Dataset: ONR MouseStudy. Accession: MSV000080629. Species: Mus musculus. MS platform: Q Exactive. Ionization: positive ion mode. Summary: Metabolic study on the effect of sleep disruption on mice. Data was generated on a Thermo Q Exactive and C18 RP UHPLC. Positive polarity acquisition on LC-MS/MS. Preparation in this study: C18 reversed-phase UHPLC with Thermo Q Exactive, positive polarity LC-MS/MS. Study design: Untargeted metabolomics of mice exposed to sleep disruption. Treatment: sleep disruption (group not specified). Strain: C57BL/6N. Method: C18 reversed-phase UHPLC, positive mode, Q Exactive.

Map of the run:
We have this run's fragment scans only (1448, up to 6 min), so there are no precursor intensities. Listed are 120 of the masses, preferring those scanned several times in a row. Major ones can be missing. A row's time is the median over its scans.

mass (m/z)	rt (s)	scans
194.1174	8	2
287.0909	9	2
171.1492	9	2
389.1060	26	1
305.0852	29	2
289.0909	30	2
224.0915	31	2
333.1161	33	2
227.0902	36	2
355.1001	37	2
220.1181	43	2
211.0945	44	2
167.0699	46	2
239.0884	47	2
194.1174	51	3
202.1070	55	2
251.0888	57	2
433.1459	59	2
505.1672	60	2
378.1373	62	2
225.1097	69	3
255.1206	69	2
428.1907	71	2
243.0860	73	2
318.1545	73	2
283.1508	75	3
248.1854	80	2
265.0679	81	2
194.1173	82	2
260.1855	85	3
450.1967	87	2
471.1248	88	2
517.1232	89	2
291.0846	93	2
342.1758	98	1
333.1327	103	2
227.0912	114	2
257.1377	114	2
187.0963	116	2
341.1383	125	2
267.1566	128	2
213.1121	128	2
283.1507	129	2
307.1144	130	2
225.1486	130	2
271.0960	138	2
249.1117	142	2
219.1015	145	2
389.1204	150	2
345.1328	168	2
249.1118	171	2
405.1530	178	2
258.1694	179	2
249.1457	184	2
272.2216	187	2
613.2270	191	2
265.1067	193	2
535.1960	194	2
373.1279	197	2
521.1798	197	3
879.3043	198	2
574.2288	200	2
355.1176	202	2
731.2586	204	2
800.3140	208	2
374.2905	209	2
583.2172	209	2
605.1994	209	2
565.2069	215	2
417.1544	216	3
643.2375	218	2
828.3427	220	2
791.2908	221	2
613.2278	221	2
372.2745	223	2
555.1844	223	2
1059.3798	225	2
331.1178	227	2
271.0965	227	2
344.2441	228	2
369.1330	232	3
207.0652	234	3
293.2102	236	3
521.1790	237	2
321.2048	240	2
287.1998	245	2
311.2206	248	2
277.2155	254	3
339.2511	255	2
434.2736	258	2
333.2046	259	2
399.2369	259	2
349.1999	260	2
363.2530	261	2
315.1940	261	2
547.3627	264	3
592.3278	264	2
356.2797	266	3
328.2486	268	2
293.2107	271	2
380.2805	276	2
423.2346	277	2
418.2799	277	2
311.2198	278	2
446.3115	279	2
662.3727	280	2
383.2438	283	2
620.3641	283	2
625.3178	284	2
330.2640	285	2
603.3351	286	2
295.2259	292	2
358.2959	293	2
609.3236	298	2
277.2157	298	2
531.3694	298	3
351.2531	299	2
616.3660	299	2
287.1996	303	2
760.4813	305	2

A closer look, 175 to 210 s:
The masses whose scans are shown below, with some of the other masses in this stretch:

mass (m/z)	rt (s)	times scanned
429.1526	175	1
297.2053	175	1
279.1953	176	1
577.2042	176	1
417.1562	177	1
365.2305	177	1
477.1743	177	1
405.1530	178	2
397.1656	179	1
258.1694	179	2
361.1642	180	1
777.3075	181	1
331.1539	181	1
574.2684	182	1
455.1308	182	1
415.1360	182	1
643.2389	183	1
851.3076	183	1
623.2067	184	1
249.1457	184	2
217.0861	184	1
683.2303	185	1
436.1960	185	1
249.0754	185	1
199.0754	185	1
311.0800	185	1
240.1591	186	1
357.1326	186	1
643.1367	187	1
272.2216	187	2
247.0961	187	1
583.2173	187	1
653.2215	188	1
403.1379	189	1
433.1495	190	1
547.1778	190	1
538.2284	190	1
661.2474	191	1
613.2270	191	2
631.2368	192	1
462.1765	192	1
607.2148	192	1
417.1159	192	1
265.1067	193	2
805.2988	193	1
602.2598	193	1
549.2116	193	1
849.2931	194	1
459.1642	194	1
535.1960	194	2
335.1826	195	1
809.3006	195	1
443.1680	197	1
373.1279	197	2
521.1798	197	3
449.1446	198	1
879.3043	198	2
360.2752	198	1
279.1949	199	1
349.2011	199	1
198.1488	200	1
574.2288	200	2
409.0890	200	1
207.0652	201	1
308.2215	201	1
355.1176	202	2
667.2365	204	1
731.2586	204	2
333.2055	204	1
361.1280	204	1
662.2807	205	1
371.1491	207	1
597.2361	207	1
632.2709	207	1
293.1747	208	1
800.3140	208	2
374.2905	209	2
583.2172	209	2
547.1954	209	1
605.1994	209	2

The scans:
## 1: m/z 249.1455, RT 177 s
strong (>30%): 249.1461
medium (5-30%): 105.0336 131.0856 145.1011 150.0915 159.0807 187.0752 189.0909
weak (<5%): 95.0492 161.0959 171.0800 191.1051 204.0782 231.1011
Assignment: Ion C13H22NaO3+, likely [M+Na]+ of C13H22O3; structure open. Estimated probability 0.82.
Peak assignments: 95.0492 C6H7O+; 105.0336 C7H5O+; 131.0856 C10H11+; 145.1011 C11H13+; 161.0959 C11H13O+; 191.1051 C10H16NaO2+ (C3H6O lost); 249.1461 precursor

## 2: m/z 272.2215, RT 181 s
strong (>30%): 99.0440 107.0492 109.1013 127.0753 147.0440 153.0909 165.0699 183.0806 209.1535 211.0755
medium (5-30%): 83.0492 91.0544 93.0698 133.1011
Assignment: Ion C15H30NO3+, likely [M+NH4]+ of C15H26O3; structure open. Estimated probability 0.85.
Peak assignments: 83.0492 C5H7O+; 91.0544 C7H7+; 93.0698 C7H9+; 99.0440 C5H7O2+; 107.0492 C7H7O+; 109.1013 C8H13+; 127.0753 C7H11O2+; 133.1011 C10H13+; 209.1535 C13H21O2+

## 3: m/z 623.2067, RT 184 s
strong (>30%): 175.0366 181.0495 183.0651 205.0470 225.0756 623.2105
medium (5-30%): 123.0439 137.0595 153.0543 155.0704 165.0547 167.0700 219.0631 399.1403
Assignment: Ion C31H36NaO12+, likely [M+Na]+ of C31H36O12; structure open. Estimated probability 0.99.
Peak assignments: 123.0439 C7H7O2+; 153.0543 C8H9O3+; 155.0704 C8H11O3+; 165.0547 C9H9O3+; 167.0700 C9H11O3+; 175.0366 C8H8NaO3+; 181.0495 C9H9O4+; 183.0651 C9H11O4+; 205.0470 C9H10NaO4+; 219.0631 C10H12NaO4+; 225.0756 C11H13O5+; 399.1403 C20H24NaO7+; 623.2105 precursor

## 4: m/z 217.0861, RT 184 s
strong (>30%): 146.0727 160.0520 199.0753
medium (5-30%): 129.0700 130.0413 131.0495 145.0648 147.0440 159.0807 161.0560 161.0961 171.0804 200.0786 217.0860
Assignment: Composition C13H13O3+; not identified further. Estimated probability 1.00.
Peak assignments: 129.0700 C10H9+ (C3H4O3 lost); 131.0495 C9H7O+ (C4H6O2 lost); 145.0648 C10H9O+ (C3H4O2 lost); 146.0727 C10H10O+•; 147.0440 C9H7O2+ (C4H6O lost); 159.0807 C11H11O+ (C2H2O2 lost); 160.0520 C10H8O2+•; 161.0961 C11H13O+ (C2O2 lost); 171.0804 C12H11O+ (CH2O2 lost); 199.0753 C13H11O2+ (H2O lost); 217.0860 precursor

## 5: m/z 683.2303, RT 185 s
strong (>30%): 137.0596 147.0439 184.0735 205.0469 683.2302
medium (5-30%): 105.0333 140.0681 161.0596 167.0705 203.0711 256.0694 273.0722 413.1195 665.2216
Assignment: Mass differences fit H2O to 665.2216. Candidate ion formulas, none certain: C33H40NaO14+ 0.17. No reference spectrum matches.

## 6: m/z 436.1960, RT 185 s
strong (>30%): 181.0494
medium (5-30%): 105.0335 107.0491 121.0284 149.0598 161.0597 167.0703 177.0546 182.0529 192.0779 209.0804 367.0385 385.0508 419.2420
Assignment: Ion C22H30NO8+, likely [M+NH4]+ of C22H26O8; structure open. Estimated probability 0.99.
Peak assignments: 105.0335 C7H5O+; 107.0491 C7H7O+; 121.0284 C7H5O2+; 149.0598 C9H9O2+; 161.0597 C10H9O2+; 167.0703 C9H11O3+; 177.0546 C10H9O3+; 181.0494 C9H9O4+; 192.0779 C11H12O3+•; 209.0804 C11H13O4+

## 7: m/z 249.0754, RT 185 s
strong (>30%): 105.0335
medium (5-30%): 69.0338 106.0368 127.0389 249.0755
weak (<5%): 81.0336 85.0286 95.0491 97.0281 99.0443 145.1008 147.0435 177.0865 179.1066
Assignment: Composition C13H13O5+; not identified further. Estimated probability 1.00.
Ranked candidates: O=C(OC1C2OCC(O2)C2OC21)c1ccccc1 as [M+H]+: 12%; O=C(OC1COC2C(=O)COC12)c1ccccc1 as [M+H]+: 12%; O=C(OC1C(O)C2COC(O2)C1O)c1ccccc1 as [M+H-H2O]+: 5%; O=C(OC1C2COC(O2)C2OC12)c1ccccc1 as [M+H]+ (in silico): 3%; other: 68%
Peak assignments: 69.0338 C4H5O+; 85.0286 C4H5O2+; 105.0335 C7H5O+; 127.0389 C6H7O3+; 249.0755 precursor

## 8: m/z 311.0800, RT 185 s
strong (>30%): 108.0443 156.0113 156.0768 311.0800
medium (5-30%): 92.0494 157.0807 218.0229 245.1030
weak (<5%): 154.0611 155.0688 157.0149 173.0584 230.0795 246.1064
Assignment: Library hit: Sulfadimethoxine; C12H14N4O4S; [M+H]+; COc1cc(NS(=O)(=O)c2ccc(N)cc2)nc(OC)n1. Alternative with the same formula: Sulfadoxine (COc1ncnc(NS(=O)(=O)c2ccc(N)cc2)c1OC).
Peak assignments: 92.0494 C6H6N+; 108.0443 C6H6NO+; 154.0611 C6H8N3O2+; 156.0113 C6H6NO2S+; 156.0768 C6H10N3O2+; 218.0229 C6H8N3O4S+ (C6H7N lost); 245.1030 C12H13N4O2+ (H2O2S lost); 311.0800 precursor

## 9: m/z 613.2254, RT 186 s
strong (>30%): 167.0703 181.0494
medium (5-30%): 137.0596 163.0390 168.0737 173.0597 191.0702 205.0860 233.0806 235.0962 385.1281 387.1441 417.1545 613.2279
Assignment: Tentative composition C32H37O12+. Estimated probability 0.82.
Peak assignments: 163.0390 C9H7O3+; 167.0703 C9H11O3+; 173.0597 C11H9O2+; 181.0494 C9H9O4+; 191.0702 C11H11O3+; 205.0860 C12H13O3+; 233.0806 C13H13O4+; 235.0962 C13H15O4+; 385.1281 C21H21O7+; 387.1441 C21H23O7+; 417.1545 C22H25O8+; 613.2279 precursor

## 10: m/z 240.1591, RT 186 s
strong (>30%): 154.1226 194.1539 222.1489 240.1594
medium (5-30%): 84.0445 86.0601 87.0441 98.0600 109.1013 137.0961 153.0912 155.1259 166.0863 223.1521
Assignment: Composition C13H22NO3+; not identified further. Estimated probability 1.00.
Peak assignments: 84.0445 C4H6NO+; 86.0601 C4H8NO+; 87.0441 C4H7O2+; 98.0600 C5H8NO+; 109.1013 C8H13+; 137.0961 C9H13O+; 153.0912 C9H13O2+ (C4H9NO lost); 154.1226 C9H16NO+ (C4H6O2 lost); 166.0863 C9H12NO2+ (C4H10O lost); 194.1539 C12H20NO+ (CH2O2 lost); 222.1489 C13H20NO2+ (H2O lost); 240.1594 precursor

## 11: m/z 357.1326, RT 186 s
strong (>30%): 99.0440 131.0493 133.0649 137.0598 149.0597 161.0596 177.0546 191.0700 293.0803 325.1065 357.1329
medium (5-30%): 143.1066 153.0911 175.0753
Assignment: Composition C20H21O6+; not identified further. Estimated probability 0.99.
Peak assignments: 99.0440 C5H7O2+; 131.0493 C9H7O+; 133.0649 C9H9O+; 143.1066 C8H15O2+; 149.0597 C9H9O2+; 153.0911 C9H13O2+; 161.0596 C10H9O2+; 175.0753 C11H11O2+; 177.0546 C10H9O3+; 191.0700 C11H11O3+; 293.0803 C18H13O4+; 325.1065 C19H17O5+ (CH4O lost); 357.1329 precursor

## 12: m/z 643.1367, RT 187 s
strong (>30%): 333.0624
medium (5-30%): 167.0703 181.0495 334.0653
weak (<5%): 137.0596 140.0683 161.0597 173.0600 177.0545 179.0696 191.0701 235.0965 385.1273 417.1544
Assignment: Elutes with scan 8, and the two masses fit one molecule, C12H14N4O4S, as [M+H]+ there and [2M+Na]+ here. [2M+Na]+ of C12H14N4O4S, probably Sulfadimethoxine, COc1cc(NS(=O)(=O)c2ccc(N)cc2)nc(OC)n1. This ion alone may not settle the call. Estimated probability 0.72.

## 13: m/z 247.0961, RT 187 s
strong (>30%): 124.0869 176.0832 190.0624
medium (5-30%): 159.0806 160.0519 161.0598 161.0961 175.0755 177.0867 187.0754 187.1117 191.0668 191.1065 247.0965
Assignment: Composition C14H15O4+; not identified further. Estimated probability 0.99.
Peak assignments: 159.0806 C11H11O+ (C3H4O3 lost); 161.0598 C10H9O2+ (C4H6O2 lost); 161.0961 C11H13O+ (C3H2O3 lost); 175.0755 C11H11O2+ (C3H4O2 lost); 176.0832 C11H12O2+•; 187.0754 C12H11O2+ (C2H4O2 lost); 190.0624 C11H10O3+•; 191.1065 C12H15O2+ (C2O2 lost); 247.0965 precursor

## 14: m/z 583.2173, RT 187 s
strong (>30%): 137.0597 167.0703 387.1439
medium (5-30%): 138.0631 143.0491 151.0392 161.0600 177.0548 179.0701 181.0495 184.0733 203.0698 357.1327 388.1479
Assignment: Comes out with scan 3, and the two masses fit one molecule, C31H36O12, as [M+Na]+ there and [M+H-H2O]+ here. The ion is then C31H35O11+.
Peak assignments: 143.0491 C10H7O+; 151.0392 C8H7O3+; 161.0600 C10H9O2+; 167.0703 C9H11O3+; 177.0548 C10H9O3+; 179.0701 C10H11O3+; 181.0495 C9H9O4+; 203.0698 C12H11O3+; 357.1327 C20H21O6+; 387.1439 C21H23O7+

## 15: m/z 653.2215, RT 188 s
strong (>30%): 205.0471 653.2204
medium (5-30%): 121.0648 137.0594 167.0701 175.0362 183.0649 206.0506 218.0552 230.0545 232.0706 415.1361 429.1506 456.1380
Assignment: Ion C32H38NaO13+, likely [M+Na]+ of C32H38O13; structure open. Estimated probability 0.95.
Peak assignments: 121.0648 C8H9O+; 167.0701 C9H11O3+; 175.0362 C8H8NaO3+; 183.0649 C9H11O4+; 205.0471 C9H10NaO4+; 230.0545 C11H11NaO4+•; 415.1361 C20H24NaO8+; 429.1506 C21H26NaO8+; 456.1380 C22H25NaO9+•; 653.2204 precursor

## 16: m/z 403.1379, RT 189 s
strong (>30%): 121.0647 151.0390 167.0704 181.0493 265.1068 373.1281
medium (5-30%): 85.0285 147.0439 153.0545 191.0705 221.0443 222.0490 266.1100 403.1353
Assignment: Ion C21H23O8+, likely [M+H]+ of C21H22O8; structure open. Estimated probability 0.96.
Peak assignments: 85.0285 C4H5O2+; 121.0647 C8H9O+; 147.0439 C9H7O2+; 151.0390 C8H7O3+; 153.0545 C8H9O3+; 167.0704 C9H11O3+; 181.0493 C9H9O4+; 191.0705 C11H11O3+; 221.0443 C11H9O5+; 265.1068 C14H17O5+; 373.1281 C20H21O7+ (CH2O lost); 403.1353 precursor

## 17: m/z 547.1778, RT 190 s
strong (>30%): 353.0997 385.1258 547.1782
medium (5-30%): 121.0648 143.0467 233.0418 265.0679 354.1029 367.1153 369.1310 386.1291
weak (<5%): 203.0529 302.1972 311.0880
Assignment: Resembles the [M+Na]+ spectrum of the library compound (COC(=O)C1=COC(OC2OC(CO)C(O)C(O)C2O)C(=CCOC(=O)C=Cc2ccccc2)C1CC(=O)OCCc1ccc(O)cc1, m/z 693.2154); the precursor differs by -C9H6O2. 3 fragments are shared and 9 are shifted. Ion C25H32NaO12+, neutral C25H32O12. The formula is firmer than the structure.
Peak assignments: 121.0648 C8H9O+; 143.0467 C8H8NaO+; 233.0418 C10H10NaO5+; 265.0679 C11H14NaO6+; 353.0997 C18H18NaO6+; 367.1153 C19H20NaO6+; 385.1258 C19H22NaO7+; 547.1782 precursor

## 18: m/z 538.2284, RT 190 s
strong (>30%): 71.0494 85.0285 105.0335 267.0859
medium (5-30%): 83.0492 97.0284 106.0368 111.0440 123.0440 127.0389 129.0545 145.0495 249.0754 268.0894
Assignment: Ion C26H36NO11+, likely [M+NH4]+ of C26H32O11; structure open. Estimated probability 1.00.
Peak assignments: 71.0494 C4H7O+; 83.0492 C5H7O+; 85.0285 C4H5O2+; 97.0284 C5H5O2+; 105.0335 C7H5O+; 111.0440 C6H7O2+; 123.0440 C7H7O2+; 127.0389 C6H7O3+; 129.0545 C6H9O3+; 145.0495 C6H9O4+; 249.0754 C13H13O5+; 267.0859 C13H15O6+

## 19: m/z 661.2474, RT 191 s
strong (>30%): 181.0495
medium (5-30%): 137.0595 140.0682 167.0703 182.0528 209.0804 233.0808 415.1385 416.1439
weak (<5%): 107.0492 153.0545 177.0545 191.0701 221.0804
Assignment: Ion C33H41O14+, likely [M+H]+ of C33H40O14; structure open. Estimated probability 0.99.
Peak assignments: 107.0492 C7H7O+; 153.0545 C8H9O3+; 167.0703 C9H11O3+; 177.0545 C10H9O3+; 181.0495 C9H9O4+; 191.0701 C11H11O3+; 209.0804 C11H13O4+; 221.0804 C12H13O4+; 233.0808 C13H13O4+; 415.1385 C22H23O8+

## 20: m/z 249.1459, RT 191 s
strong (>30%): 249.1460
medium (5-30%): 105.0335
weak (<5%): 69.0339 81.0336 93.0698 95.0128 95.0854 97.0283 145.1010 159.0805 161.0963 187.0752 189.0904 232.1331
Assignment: Fragments with one fitting formula: 95.0854 C7H11+, 93.0698 C7H9+, 69.0339 C4H5O+. Formula: undetermined. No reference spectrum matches.

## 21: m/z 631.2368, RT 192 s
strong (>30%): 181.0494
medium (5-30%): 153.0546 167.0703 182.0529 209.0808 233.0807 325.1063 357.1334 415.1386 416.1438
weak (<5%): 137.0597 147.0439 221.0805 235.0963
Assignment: Appears at about the same time as scan 15, and the two masses fit one molecule, C32H38O13, as [M+Na]+ there and [M+H]+ here. Tentatively COc1cc(C(O)C(CO)Oc2c(OC)cc(C3OCC(C(=O)c4cc(OC)c(O)c(OC)c4)C3CO)cc2OC)ccc1O or a related isomer (C32H38O13, [M+H]+). Estimated probability 0.50.
Ranked candidates for C32H38O13 [M+H]+: COc1cc(C(O)C(CO)Oc2c(OC)cc(C3OCC(C(=O)c4cc(OC)c(O)c(OC)c4)C3CO)cc2OC)ccc1O: 25%; other: 75%
Peak assignments: 147.0439 C9H7O2+; 153.0546 C8H9O3+; 167.0703 C9H11O3+; 181.0494 C9H9O4+; 209.0808 C11H13O4+; 221.0805 C12H13O4+; 233.0807 C13H13O4+; 235.0963 C13H15O4+; 325.1063 C19H17O5+; 357.1334 C20H21O6+; 415.1386 C22H23O8+

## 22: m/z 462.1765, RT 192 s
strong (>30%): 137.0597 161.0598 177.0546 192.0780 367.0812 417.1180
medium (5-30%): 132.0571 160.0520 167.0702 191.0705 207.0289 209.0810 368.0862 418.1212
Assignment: Ion C23H28NO9+, likely [M+NH4]+ of C23H24O9; structure open. Estimated probability 0.92.
Ranked candidates for C23H24O9 [M+NH4]+: CCOc1c(OC)cc(C2Oc3c(OC)cc4ccc(=O)oc4c3OC2CO)cc1OC (in silico): 13%; other: 87%
Peak assignments: 132.0571 C9H8O+•; 160.0520 C10H8O2+•; 161.0598 C10H9O2+; 167.0702 C9H11O3+; 177.0546 C10H9O3+; 191.0705 C11H11O3+; 192.0780 C11H12O3+•; 207.0289 C10H7O5+; 209.0810 C11H13O4+; 367.0812 C20H15O7+; 417.1180 C21H21O9+ (C2H7N lost)

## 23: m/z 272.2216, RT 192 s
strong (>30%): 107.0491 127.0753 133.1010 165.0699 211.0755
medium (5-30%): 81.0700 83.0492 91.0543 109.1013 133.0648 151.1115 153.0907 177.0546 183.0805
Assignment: Ion C15H30NO3+, likely [M+NH4]+ of C15H26O3; structure open. Estimated probability 0.84.
Peak assignments: 81.0700 C6H9+; 83.0492 C5H7O+; 91.0543 C7H7+; 107.0491 C7H7O+; 109.1013 C8H13+; 127.0753 C7H11O2+; 133.0648 C9H9O+; 133.1010 C10H13+

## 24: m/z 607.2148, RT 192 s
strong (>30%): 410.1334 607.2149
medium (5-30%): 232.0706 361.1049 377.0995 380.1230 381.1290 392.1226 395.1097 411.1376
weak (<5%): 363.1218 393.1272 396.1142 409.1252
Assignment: Ion C31H36NaO11+, likely [M+Na]+ of C31H36O11; structure open. Estimated probability 0.96.
Ranked candidates for C31H36O11 [M+Na]+: buddlenol B, COc1cc(C(O)C(CO)Oc2c(OC)cc(C3Oc4c(OC)cc(C=CCO)cc4C3CO)cc2OC)ccc1O: 47%; other: 53%
Peak assignments: 232.0706 C11H13NaO4+•; 377.0995 C20H18NaO6+; 380.1230 C20H21NaO6+•; 381.1290 C20H22NaO6+; 392.1226 C21H21NaO6+•; 395.1097 C20H20NaO7+; 409.1252 C21H22NaO7+; 607.2149 precursor

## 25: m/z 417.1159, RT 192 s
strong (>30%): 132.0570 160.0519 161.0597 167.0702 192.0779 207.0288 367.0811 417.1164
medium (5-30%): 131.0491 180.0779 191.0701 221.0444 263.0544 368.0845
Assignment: Composition C21H21O9+; not identified further. Estimated probability 1.00.
Peak assignments: 131.0491 C9H7O+; 132.0570 C9H8O+•; 160.0519 C10H8O2+•; 161.0597 C10H9O2+; 167.0702 C9H11O3+; 180.0779 C10H12O3+•; 191.0701 C11H11O3+; 192.0779 C11H12O3+•; 207.0288 C10H7O5+; 221.0444 C11H9O5+; 263.0544 C13H11O6+; 367.0811 C20H15O7+; 417.1164 precursor

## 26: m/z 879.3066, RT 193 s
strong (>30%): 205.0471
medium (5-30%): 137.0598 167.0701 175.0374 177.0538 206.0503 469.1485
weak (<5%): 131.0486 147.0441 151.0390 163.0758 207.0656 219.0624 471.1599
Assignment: Tentative composition C43H52NaO18+. Estimated probability 0.66.
Peak assignments: 147.0441 C9H7O2+; 151.0390 C8H7O3+; 167.0701 C9H11O3+; 175.0374 C8H8NaO3+; 177.0538 C10H9O3+; 205.0471 C9H10NaO4+

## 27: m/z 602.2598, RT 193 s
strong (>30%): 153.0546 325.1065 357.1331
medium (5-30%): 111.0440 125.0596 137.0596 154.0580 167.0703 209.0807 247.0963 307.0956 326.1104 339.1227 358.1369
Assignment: Elutes with scan 24, and together they fit one molecule, C31H36O11, as [M+Na]+ there and [M+NH4]+ here. The ion is then C31H40NO11+.
Ranked candidates for C31H36O11 [M+NH4]+: buddlenol B, COc1cc(C(O)C(CO)Oc2c(OC)cc(C3Oc4c(OC)cc(C=CCO)cc4C3CO)cc2OC)ccc1O: 19%; COC1=CC2(C=C(OC)C1=O)C(CO)C(c1ccc(O)c(OC)c1)OC2C(CO)Oc1ccc(C=CCO)cc1OC: 4%; Hedyotol C, COc1cc(C(O)C(CO)Oc2c(OC)cc(C3OCC4C(c5ccc(O)c(OC)c5)OCC34)cc2OC)ccc1O: 4%; other: 73%
Peak assignments: 111.0440 C6H7O2+; 125.0596 C7H9O2+; 153.0546 C8H9O3+; 167.0703 C9H11O3+; 209.0807 C11H13O4+; 247.0963 C14H15O4+; 307.0956 C19H15O4+; 325.1065 C19H17O5+; 339.1227 C20H19O5+; 357.1331 C20H21O6+

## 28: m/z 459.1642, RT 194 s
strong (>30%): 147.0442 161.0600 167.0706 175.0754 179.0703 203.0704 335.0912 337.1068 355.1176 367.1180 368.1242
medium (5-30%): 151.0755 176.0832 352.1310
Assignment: Composition C24H27O9+; not identified further. Estimated probability 0.94.
Peak assignments: 147.0442 C9H7O2+; 151.0755 C9H11O2+; 161.0600 C10H9O2+; 167.0706 C9H11O3+; 175.0754 C11H11O2+; 176.0832 C11H12O2+•; 179.0703 C10H11O3+; 203.0704 C12H11O3+; 337.1068 C20H17O5+; 352.1310 C21H20O5+•; 355.1176 C20H19O6+; 367.1180 C21H19O6+ (C3H8O3 lost); 368.1242 C21H20O6+•

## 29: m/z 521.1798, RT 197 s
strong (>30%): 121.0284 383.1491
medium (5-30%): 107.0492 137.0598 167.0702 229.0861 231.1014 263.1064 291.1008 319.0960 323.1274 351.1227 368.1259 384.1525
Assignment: Ion C29H29O9+, likely [M+H]+ of C29H28O9; structure open. Estimated probability 0.71.
Peak assignments: 107.0492 C7H7O+; 121.0284 C7H5O2+; 167.0702 C9H11O3+; 229.0861 C14H13O3+; 231.1014 C14H15O3+; 263.1064 C18H15O2+; 291.1008 C19H15O3+; 319.0960 C20H15O4+; 323.1274 C20H19O4+; 351.1227 C21H19O5+; 368.1259 C21H20O6+•; 383.1491 C22H23O6+

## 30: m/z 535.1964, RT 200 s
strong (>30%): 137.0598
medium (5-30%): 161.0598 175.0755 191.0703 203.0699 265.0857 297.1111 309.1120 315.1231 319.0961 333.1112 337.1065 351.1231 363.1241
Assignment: Ion C30H31O9+, likely [M+H]+ of C30H30O9; structure open. Estimated probability 0.83.
Ranked candidates for C30H30O9 [M+H]+: COc1cc(C2Oc3c(OC)cc(C4Oc5c(OC)cc(C=CC=O)cc5C4CO)cc3C2CO)ccc1O: 43%; other: 57%
Peak assignments: 161.0598 C10H9O2+; 175.0755 C11H11O2+; 191.0703 C11H11O3+; 203.0699 C12H11O3+; 265.0857 C17H13O3+; 297.1111 C18H17O4+; 309.1120 C19H17O4+; 315.1231 C18H19O5+; 319.0961 C20H15O4+; 333.1112 C21H17O4+; 337.1065 C20H17O5+; 351.1231 C21H19O5+; 363.1241 C22H19O5+

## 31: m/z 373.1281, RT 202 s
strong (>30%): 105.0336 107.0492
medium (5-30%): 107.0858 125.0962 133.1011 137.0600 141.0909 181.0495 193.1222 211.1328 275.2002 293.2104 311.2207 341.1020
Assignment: Ion C20H21O7+, likely [M+H]+ of C20H20O7; structure open. Estimated probability 0.77.
Peak assignments: 105.0336 C7H5O+; 107.0492 C7H7O+; 107.0858 C8H11+; 125.0962 C8H13O+; 133.1011 C10H13+; 141.0909 C8H13O2+; 181.0495 C9H9O4+; 193.1222 C12H17O2+; 341.1020 C19H17O6+ (CH4O lost)

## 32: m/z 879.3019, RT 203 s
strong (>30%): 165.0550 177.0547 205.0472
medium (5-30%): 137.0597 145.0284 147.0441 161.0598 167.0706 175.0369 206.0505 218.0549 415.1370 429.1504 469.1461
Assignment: Tentative composition C43H52NaO18+. Estimated probability 0.66.
Peak assignments: 145.0284 C9H5O2+; 147.0441 C9H7O2+; 161.0598 C10H9O2+; 165.0550 C9H9O3+; 167.0706 C9H11O3+; 175.0369 C8H8NaO3+; 177.0547 C10H9O3+; 205.0472 C9H10NaO4+

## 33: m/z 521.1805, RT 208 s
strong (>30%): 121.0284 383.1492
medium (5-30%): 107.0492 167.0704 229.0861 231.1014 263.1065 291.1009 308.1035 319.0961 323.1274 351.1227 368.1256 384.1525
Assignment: Ion C29H29O9+, likely [M+H]+ of C29H28O9; structure open. Estimated probability 0.71.
Peak assignments: 107.0492 C7H7O+; 121.0284 C7H5O2+; 167.0704 C9H11O3+; 229.0861 C14H13O3+; 231.1014 C14H15O3+; 263.1065 C18H15O2+; 291.1009 C19H15O3+; 319.0961 C20H15O4+; 323.1274 C20H19O4+; 351.1227 C21H19O5+; 368.1256 C21H20O6+•; 383.1492 C22H23O6+

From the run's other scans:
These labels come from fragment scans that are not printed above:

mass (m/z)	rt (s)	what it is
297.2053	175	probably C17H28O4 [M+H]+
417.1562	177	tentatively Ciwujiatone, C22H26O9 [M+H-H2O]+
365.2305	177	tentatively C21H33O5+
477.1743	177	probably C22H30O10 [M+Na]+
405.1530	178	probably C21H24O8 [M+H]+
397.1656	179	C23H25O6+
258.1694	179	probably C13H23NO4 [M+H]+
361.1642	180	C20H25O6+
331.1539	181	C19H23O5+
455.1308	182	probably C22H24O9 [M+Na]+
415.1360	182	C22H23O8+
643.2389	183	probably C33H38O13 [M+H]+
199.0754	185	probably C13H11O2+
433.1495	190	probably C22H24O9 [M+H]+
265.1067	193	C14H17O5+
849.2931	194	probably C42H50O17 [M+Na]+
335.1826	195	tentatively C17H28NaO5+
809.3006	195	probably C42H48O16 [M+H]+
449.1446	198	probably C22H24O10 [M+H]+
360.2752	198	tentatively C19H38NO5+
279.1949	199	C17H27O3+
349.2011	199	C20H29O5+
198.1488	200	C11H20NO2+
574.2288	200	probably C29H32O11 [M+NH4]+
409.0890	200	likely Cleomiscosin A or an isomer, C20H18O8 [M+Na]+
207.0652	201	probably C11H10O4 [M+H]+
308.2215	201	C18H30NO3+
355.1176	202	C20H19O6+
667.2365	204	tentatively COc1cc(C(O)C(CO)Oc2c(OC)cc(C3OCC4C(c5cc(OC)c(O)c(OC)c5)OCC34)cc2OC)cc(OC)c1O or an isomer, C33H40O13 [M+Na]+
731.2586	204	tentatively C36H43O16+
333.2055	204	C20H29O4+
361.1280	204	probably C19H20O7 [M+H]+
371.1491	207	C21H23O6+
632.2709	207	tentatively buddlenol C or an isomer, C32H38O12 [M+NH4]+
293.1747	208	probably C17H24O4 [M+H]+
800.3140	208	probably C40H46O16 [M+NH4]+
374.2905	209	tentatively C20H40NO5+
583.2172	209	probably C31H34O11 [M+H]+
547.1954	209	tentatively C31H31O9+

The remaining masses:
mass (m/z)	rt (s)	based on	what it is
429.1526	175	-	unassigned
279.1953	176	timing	probably [M+H-H2O]+ of the molecule that gives 297.2053 (C17H28O4)
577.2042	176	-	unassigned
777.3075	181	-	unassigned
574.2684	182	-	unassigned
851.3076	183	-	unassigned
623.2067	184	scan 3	probably C31H36O12 [M+Na]+
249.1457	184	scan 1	probably C13H22O3 [M+Na]+
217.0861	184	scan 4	C13H13O3+
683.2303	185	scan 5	unassigned
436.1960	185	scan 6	probably C22H26O8 [M+NH4]+
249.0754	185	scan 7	C13H13O5+
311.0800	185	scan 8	putatively Sulfadimethoxine or an isomer, C12H14N4O4S [M+H]+, often an added standard
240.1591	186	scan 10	C13H22NO3+
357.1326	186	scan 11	C20H21O6+
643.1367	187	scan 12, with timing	probably [2M+Na]+ of the molecule that gives 311.0800 (putatively Sulfadimethoxine or an isomer), often an added standard
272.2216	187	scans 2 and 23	probably C15H26O3 [M+NH4]+
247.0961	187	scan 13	C14H15O4+
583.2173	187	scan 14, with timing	probably [M+H-H2O]+ of the molecule that gives 623.2067 (C31H36O12)
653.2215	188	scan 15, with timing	probably [M+Na]+ of the molecule that gives 631.2368 (C32H38O13)
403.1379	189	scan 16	probably C21H22O8 [M+H]+
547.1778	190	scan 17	probably C25H32O12 [M+Na]+
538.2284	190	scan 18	probably C26H32O11 [M+NH4]+
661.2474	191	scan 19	probably C33H40O14 [M+H]+
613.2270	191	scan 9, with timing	probably [M+H-H2O]+ of the molecule that gives 631.2368 (C32H38O13)
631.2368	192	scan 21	tentatively COc1cc(C(O)C(CO)Oc2c(OC)cc(C3OCC(C(=O)c4cc(OC)c(O)c(OC)c4)C3CO)cc2OC)ccc1O or an isomer, C32H38O13 [M+H]+
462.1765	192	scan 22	probably C23H24O9 [M+NH4]+
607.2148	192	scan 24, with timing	probably [M+Na]+ of the molecule that gives 602.2598 (C31H36O11)
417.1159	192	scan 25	C21H21O9+
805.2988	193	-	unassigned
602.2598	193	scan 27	probably C31H36O11 [M+NH4]+
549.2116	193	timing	probably [M+H-2H2O]+ of the molecule that gives 602.2598 (C31H36O11)
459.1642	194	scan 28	C24H27O9+
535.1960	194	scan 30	probably C30H30O9 [M+H]+
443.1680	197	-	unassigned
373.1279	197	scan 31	probably C20H20O7 [M+H]+
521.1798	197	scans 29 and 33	probably C29H28O9 [M+H]+
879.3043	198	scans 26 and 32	tentatively C43H52NaO18+
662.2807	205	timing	probably [M+NH4]+ of the molecule that gives 667.2365 (C33H40O13)
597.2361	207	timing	probably [M+H-H2O]+ of the molecule that gives 632.2709 (tentatively buddlenol C or an isomer)
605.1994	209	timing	probably [M+Na]+ of the molecule that gives 583.2172 (C31H34O11)

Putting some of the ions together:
- At 175 s, 2 masses probably come from one molecule, C17H28O4: 297.2053 [M+H]+ and 279.1953 [M+H-H2O]+.
- At 184 s, 2 masses probably come from one molecule, C31H36O12: 623.2067 [M+Na]+ and 583.2173 [M+H-H2O]+.
- At 185 s, 2 masses probably come from one molecule, putatively Sulfadimethoxine or an isomer (C12H14N4O4S), often an added standard: 311.0800 [M+H]+ and 643.1367 [2M+Na]+.
- At 192 s, 3 masses probably come from one molecule, tentatively COc1cc(C(O)C(CO)Oc2c(OC)cc(C3OCC(C(=O)c4cc(OC)c(O)c(OC)c4)C3CO)cc2OC)ccc1O or an isomer (C32H38O13): 631.2368 [M+H]+, 653.2215 [M+Na]+ and 613.2270 [M+H-H2O]+.
- At 193 s, 3 masses probably come from one molecule, C31H36O11: 602.2598 [M+NH4]+, 607.2148 [M+Na]+ and 549.2116 [M+H-2H2O]+.
- At 204 s, 2 masses probably come from one molecule, tentatively COc1cc(C(O)C(CO)Oc2c(OC)cc(C3OCC4C(c5cc(OC)c(O)c(OC)c5)OCC34)cc2OC)cc(OC)c1O or an isomer (C33H40O13): 667.2365 [M+Na]+ and 662.2807 [M+NH4]+.
- At 207 s, 2 masses probably come from one molecule, tentatively buddlenol C or an isomer (C32H38O12): 632.2709 [M+NH4]+ and 597.2361 [M+H-H2O]+.
- At 209 s, 2 masses probably come from one molecule, C31H34O11: 583.2172 [M+H]+ and 605.1994 [M+Na]+.